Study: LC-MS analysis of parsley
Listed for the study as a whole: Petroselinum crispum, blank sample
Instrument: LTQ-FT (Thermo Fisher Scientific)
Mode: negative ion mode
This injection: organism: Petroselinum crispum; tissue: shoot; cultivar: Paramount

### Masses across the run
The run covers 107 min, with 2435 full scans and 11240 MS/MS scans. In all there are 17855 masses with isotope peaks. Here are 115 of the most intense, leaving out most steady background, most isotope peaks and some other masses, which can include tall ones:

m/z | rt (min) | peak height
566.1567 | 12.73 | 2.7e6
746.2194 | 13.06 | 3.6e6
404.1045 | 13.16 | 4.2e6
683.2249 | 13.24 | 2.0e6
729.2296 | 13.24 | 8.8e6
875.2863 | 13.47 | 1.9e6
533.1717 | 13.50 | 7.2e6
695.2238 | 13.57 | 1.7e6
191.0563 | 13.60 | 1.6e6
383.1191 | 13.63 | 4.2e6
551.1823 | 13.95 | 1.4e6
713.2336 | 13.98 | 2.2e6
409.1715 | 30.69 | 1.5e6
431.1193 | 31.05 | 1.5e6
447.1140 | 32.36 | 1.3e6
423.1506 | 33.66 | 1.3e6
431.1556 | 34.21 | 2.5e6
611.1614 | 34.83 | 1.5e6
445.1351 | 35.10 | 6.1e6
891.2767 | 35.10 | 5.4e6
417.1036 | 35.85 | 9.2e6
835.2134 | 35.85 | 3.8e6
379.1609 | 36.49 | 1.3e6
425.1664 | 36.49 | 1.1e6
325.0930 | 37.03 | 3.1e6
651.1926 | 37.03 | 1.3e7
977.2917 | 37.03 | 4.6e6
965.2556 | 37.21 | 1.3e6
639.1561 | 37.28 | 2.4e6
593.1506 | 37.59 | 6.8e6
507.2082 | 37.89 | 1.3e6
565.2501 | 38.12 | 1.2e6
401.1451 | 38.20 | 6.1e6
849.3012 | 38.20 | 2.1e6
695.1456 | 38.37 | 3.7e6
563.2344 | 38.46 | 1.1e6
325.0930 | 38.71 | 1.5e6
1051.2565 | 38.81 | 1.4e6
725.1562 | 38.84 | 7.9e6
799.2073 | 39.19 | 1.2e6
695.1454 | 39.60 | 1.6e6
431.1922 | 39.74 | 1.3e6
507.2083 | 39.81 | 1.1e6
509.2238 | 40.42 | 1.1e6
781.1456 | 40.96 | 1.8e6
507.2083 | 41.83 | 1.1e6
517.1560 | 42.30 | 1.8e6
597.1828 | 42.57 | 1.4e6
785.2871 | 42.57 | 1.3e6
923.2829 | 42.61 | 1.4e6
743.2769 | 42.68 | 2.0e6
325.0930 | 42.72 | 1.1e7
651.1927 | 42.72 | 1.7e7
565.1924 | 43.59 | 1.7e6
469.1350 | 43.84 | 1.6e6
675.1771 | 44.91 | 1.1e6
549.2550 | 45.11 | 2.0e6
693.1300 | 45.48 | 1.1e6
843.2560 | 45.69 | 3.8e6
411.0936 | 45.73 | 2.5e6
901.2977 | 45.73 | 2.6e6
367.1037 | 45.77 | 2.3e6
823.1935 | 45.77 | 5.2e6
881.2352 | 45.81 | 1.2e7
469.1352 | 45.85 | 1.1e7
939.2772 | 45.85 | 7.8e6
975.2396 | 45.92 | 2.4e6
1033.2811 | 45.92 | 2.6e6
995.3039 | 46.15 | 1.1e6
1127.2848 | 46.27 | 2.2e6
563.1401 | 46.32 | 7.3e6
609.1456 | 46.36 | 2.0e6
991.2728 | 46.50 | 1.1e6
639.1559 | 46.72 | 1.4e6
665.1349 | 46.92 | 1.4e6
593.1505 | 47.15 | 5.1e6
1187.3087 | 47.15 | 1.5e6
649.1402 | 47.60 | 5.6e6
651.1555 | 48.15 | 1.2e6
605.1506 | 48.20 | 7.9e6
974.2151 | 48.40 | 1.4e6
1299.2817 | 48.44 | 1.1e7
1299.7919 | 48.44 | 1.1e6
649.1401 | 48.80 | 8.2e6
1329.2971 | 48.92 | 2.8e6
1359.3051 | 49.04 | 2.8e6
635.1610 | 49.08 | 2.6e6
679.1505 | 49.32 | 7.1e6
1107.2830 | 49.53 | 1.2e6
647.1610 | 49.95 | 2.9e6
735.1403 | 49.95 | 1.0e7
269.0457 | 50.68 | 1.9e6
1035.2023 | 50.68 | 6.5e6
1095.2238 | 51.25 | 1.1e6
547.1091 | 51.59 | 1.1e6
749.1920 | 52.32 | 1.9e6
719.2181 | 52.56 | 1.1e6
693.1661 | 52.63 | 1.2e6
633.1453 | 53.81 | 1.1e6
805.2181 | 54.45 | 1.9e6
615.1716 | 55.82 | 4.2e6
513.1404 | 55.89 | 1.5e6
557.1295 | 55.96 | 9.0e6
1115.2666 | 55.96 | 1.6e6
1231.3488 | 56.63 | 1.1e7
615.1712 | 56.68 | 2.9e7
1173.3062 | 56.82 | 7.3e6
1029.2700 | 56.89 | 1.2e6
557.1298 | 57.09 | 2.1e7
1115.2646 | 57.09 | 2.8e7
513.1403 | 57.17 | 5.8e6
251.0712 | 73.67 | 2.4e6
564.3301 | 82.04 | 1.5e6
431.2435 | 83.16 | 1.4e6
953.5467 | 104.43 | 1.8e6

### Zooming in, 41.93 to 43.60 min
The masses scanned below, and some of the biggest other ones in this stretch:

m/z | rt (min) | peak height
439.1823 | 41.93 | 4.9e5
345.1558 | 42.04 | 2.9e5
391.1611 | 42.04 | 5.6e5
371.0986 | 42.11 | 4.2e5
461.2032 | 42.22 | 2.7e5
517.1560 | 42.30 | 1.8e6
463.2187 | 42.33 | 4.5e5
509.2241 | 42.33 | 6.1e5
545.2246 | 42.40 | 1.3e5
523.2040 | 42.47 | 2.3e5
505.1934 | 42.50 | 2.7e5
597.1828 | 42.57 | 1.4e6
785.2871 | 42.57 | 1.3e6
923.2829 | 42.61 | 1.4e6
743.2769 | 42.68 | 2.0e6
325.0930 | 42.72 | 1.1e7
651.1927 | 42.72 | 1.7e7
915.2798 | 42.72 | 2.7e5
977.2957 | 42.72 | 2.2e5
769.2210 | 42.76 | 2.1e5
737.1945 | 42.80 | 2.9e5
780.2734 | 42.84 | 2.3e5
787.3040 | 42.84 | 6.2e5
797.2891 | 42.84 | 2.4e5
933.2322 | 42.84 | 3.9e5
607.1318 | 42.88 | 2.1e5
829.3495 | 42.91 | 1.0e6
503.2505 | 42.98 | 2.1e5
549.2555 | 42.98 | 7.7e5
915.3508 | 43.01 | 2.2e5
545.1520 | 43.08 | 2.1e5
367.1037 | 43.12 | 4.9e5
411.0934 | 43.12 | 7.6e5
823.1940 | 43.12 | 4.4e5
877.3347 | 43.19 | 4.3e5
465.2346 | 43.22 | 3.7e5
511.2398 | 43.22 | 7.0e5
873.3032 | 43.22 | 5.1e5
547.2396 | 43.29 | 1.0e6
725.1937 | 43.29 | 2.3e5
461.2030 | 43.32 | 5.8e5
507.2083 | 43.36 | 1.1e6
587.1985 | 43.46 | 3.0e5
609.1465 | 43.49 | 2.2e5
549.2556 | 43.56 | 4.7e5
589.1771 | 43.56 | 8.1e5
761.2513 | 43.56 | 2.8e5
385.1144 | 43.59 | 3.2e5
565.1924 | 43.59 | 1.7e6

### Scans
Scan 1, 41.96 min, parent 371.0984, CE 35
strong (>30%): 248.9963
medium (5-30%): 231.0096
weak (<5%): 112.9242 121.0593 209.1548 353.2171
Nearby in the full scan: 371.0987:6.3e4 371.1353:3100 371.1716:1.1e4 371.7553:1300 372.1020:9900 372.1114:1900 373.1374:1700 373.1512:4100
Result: Tentative composition C16H19O10-. Some main peaks are unassigned, so the spectrum may be mixed.

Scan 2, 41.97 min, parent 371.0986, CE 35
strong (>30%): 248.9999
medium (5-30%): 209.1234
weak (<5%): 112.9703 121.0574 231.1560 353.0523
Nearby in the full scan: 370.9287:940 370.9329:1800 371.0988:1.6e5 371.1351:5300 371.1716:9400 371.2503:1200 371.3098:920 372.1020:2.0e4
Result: Ranked ion formulas (unconfirmed): C17H18ClF2N2O3- 0.27.

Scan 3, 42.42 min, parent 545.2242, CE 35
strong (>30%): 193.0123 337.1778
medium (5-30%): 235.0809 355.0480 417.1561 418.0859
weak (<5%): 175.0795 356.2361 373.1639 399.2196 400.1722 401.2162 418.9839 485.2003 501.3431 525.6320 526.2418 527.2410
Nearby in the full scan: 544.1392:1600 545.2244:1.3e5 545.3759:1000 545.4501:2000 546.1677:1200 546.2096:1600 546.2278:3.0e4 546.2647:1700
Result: Ranked ion formulas (unconfirmed): C28H38N2O5PS- 0.29.

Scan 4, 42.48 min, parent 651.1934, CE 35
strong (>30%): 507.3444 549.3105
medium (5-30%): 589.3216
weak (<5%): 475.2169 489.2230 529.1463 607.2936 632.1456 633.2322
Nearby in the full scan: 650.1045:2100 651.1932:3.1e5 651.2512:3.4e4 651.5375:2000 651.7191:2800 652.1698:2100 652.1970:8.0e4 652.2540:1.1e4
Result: Tentative composition C30H35O16-. This scan alone may not settle the call. Some main peaks are unassigned, so the spectrum may be mixed.

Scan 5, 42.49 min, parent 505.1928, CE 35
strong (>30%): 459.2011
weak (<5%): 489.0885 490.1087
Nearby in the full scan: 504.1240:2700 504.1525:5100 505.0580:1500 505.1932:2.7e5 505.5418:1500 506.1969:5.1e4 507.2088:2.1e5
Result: Tentative composition C22H33O13-. This scan alone may not settle the call. Some main peaks are unassigned, so the spectrum may be mixed.

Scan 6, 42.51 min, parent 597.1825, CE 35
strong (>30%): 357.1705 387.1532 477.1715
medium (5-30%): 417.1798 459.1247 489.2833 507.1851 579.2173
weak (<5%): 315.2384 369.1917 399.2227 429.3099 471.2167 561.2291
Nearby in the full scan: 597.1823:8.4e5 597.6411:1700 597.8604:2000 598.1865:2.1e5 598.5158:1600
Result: Tentative composition C27H33O15-. This scan alone may not settle the call.

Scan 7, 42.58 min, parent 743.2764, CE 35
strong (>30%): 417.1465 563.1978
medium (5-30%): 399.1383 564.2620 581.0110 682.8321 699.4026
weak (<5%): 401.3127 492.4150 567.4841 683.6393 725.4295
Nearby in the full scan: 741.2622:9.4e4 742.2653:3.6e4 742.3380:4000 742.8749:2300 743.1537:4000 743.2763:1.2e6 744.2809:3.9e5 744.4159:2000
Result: Tentative composition C34H47O18-. Estimated probability 0.68.
Fragment ions: m/z 399.1383 C29H19O2-; m/z 563.1978 C24H35O15-

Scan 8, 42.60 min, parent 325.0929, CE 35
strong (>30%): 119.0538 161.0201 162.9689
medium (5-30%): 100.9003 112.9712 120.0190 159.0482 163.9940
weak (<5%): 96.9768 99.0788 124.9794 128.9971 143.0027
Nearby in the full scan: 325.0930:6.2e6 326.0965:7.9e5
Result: Tentative composition C15H17O8-. This ion alone may not settle the call. Some main peaks are unassigned, so the spectrum may be mixed.

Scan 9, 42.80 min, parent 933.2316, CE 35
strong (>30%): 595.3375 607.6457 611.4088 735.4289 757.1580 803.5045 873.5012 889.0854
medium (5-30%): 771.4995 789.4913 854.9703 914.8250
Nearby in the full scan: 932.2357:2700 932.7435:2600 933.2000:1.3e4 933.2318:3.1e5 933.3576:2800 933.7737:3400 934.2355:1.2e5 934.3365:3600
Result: Tentative composition C42H45O24-. This scan alone may not settle the call. Some main peaks are unassigned, so the spectrum may be mixed.

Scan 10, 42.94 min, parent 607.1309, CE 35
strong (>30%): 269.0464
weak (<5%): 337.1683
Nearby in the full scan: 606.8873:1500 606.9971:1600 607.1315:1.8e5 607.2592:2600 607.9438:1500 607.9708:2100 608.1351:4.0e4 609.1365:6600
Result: Tentative composition C27H27O16-. Estimated probability 0.63.
Fragment ions: m/z 269.0464 C15H9O5-

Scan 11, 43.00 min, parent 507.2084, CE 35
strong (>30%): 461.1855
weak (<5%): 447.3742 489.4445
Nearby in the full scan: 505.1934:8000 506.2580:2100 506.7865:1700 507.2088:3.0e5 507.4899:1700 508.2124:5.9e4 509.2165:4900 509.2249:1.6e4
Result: Ion formula C22H35O13-; adduct and structure open. This scan alone may not settle the call. Some main peaks are unassigned, so the spectrum may be mixed.

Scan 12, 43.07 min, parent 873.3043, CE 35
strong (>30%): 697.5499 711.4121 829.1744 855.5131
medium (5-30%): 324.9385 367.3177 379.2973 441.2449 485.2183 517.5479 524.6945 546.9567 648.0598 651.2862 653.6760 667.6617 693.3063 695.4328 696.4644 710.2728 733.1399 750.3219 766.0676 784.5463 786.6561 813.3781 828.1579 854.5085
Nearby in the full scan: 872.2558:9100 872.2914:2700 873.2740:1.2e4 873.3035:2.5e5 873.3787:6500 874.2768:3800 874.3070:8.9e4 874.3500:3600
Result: Tentative composition C39H53O22-. This scan alone may not settle the call. Some main peaks are unassigned, so the spectrum may be mixed.

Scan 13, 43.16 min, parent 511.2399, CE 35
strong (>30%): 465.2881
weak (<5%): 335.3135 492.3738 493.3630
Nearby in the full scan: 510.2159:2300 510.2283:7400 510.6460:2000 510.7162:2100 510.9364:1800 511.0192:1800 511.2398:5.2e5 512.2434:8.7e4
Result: Tentative composition C22H39O13-. This ion alone may not settle the call. Some main peaks are unassigned, so the spectrum may be mixed.

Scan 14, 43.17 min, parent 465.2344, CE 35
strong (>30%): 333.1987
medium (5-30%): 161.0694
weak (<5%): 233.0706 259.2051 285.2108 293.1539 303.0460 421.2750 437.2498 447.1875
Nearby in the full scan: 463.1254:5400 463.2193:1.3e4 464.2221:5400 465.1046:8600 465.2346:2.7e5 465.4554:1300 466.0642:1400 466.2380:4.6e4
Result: Elutes with scan 13, and together they fit one molecule, C21H38O11, as [M+HCOO]- there and [M-H]- here. That would make the ion C21H37O11-.

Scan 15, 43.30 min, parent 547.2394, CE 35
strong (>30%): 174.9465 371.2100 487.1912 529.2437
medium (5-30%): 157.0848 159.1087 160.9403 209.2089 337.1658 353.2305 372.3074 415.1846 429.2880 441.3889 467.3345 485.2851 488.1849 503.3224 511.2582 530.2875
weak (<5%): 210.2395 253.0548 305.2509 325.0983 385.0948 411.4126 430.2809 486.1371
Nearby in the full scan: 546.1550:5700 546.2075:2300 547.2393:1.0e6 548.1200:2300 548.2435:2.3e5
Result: Comes out with scan 13, and together they fit one molecule, C21H38O11, as [M+HCOO]- there and [M-H+CH3COONa]- here. From this scan alone: Tentative composition C25H39O13-. This scan alone may not settle the call. Some main peaks are unassigned, so the spectrum may be mixed.

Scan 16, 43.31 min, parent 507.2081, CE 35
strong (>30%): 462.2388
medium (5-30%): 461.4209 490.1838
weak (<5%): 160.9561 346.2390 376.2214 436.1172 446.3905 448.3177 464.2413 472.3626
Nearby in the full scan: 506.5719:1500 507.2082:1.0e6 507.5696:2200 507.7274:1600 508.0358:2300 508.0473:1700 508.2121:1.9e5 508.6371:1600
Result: Tentative composition C22H35O13-. This scan alone may not settle the call. Some main peaks are unassigned, so the spectrum may be mixed.

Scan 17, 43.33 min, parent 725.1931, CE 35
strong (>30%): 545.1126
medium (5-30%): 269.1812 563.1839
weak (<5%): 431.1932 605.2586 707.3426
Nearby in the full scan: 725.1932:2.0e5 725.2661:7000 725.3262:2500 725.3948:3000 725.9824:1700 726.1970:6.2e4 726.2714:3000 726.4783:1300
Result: Tentative composition C32H37O19-. Estimated probability 0.66.
Fragment ions: m/z 431.1932 C20H31O10-; m/z 545.1126 C22H25O16-

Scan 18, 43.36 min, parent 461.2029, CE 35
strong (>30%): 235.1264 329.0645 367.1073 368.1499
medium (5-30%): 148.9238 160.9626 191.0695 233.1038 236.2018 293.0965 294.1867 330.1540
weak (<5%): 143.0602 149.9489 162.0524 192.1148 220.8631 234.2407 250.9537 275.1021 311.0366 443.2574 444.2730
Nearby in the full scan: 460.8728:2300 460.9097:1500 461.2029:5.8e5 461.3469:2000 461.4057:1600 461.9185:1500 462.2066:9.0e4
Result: Tentative composition C21H33O11-. This ion alone may not settle the call. Some main peaks are unassigned, so the spectrum may be mixed.

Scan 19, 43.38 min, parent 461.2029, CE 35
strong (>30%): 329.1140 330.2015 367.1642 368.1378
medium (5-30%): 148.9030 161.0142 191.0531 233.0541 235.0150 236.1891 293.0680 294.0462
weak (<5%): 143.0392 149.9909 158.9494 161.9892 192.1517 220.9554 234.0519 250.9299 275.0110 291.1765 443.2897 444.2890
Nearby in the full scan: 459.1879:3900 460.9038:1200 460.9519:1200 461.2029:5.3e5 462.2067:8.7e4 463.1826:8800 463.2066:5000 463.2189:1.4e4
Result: Tentative composition C21H33O11-. This ion alone may not settle the call. Some main peaks are unassigned, so the spectrum may be mixed.

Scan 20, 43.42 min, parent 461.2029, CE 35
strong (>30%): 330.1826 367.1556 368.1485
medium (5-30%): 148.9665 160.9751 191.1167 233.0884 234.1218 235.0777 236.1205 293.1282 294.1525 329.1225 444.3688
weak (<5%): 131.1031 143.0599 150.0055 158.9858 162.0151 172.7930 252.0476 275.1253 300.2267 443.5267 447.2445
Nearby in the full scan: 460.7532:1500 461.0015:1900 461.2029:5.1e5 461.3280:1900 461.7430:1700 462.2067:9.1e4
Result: Tentative composition C21H33O11-. This ion alone may not settle the call.

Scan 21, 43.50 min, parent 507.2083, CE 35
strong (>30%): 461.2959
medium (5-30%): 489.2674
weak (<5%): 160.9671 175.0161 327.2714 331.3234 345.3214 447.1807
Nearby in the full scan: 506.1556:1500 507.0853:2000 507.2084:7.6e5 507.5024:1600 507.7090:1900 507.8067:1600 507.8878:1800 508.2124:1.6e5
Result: Tentative composition C22H35O13-. This scan alone may not settle the call. Some main peaks are unassigned, so the spectrum may be mixed.

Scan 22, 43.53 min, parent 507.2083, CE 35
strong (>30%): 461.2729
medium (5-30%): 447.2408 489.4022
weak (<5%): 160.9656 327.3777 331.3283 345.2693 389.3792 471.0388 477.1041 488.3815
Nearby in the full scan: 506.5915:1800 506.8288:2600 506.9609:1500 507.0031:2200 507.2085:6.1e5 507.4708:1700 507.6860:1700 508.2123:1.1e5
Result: Tentative composition C22H35O13-. This scan alone may not settle the call. Some main peaks are unassigned, so the spectrum may be mixed.

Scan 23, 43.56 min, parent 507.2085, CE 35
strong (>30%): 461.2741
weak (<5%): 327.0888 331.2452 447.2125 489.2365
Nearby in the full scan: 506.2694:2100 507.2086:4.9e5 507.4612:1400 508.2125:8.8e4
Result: Tentative composition C22H35O13-. This scan alone may not settle the call. Some main peaks are unassigned, so the spectrum may be mixed.

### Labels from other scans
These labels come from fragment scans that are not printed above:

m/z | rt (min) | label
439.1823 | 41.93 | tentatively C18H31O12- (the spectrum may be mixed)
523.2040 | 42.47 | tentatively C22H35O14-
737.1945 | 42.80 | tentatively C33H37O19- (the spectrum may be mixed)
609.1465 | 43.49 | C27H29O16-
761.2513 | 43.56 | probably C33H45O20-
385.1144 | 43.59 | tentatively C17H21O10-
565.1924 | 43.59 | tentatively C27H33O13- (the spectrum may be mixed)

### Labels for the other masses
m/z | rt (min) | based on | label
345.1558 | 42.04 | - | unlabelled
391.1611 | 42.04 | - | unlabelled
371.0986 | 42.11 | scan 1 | tentatively C16H19O10- (the spectrum may be mixed)
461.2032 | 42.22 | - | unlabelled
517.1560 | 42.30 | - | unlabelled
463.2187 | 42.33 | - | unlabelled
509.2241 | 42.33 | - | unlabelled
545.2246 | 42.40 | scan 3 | unlabelled
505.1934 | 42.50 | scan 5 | tentatively C22H33O13- (the spectrum may be mixed)
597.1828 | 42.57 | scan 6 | tentatively C27H33O15-
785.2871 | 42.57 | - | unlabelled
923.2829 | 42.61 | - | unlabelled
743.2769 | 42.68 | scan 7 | tentatively C34H47O18-
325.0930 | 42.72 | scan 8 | tentatively C15H17O8- (the spectrum may be mixed)
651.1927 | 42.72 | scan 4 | tentatively C30H35O16- (the spectrum may be mixed)
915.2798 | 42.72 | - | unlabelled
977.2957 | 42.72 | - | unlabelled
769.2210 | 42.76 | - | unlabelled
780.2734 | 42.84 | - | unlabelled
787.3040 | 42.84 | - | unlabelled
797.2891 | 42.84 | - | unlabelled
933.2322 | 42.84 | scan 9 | tentatively C42H45O24- (the spectrum may be mixed)
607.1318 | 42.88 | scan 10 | tentatively C27H27O16-
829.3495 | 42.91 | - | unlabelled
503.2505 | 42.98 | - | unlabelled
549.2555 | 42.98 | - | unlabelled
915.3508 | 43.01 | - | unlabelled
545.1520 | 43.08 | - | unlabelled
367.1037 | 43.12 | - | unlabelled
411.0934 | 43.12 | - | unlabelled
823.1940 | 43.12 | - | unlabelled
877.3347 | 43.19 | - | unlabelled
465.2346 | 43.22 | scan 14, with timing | probably [M-H]- of the molecule that gives 511.2398 (tentatively C21H38O11)
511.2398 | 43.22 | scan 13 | tentatively C22H39O13- (the spectrum may be mixed), which with 465.2346 fits [M+HCOO]- of C21H38O11
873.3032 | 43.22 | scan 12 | tentatively C39H53O22- (the spectrum may be mixed)
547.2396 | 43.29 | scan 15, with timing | tentatively C25H39O13- (the spectrum may be mixed), though it may just be [M-H+CH3COONa]- of the molecule that gives 511.2398 (tentatively C21H38O11)
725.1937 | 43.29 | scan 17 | tentatively C32H37O19-
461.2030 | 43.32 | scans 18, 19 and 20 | tentatively C21H33O11- (the spectrum may be mixed)
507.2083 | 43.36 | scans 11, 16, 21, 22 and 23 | probably C22H35O13- (the spectrum may be mixed)
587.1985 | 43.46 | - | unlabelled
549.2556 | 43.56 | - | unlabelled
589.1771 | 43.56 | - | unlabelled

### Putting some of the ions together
- At 43.22 min, 2 masses probably come from one molecule, C21H38O11: 511.2398 [M+HCOO]- and 465.2346 [M-H]-.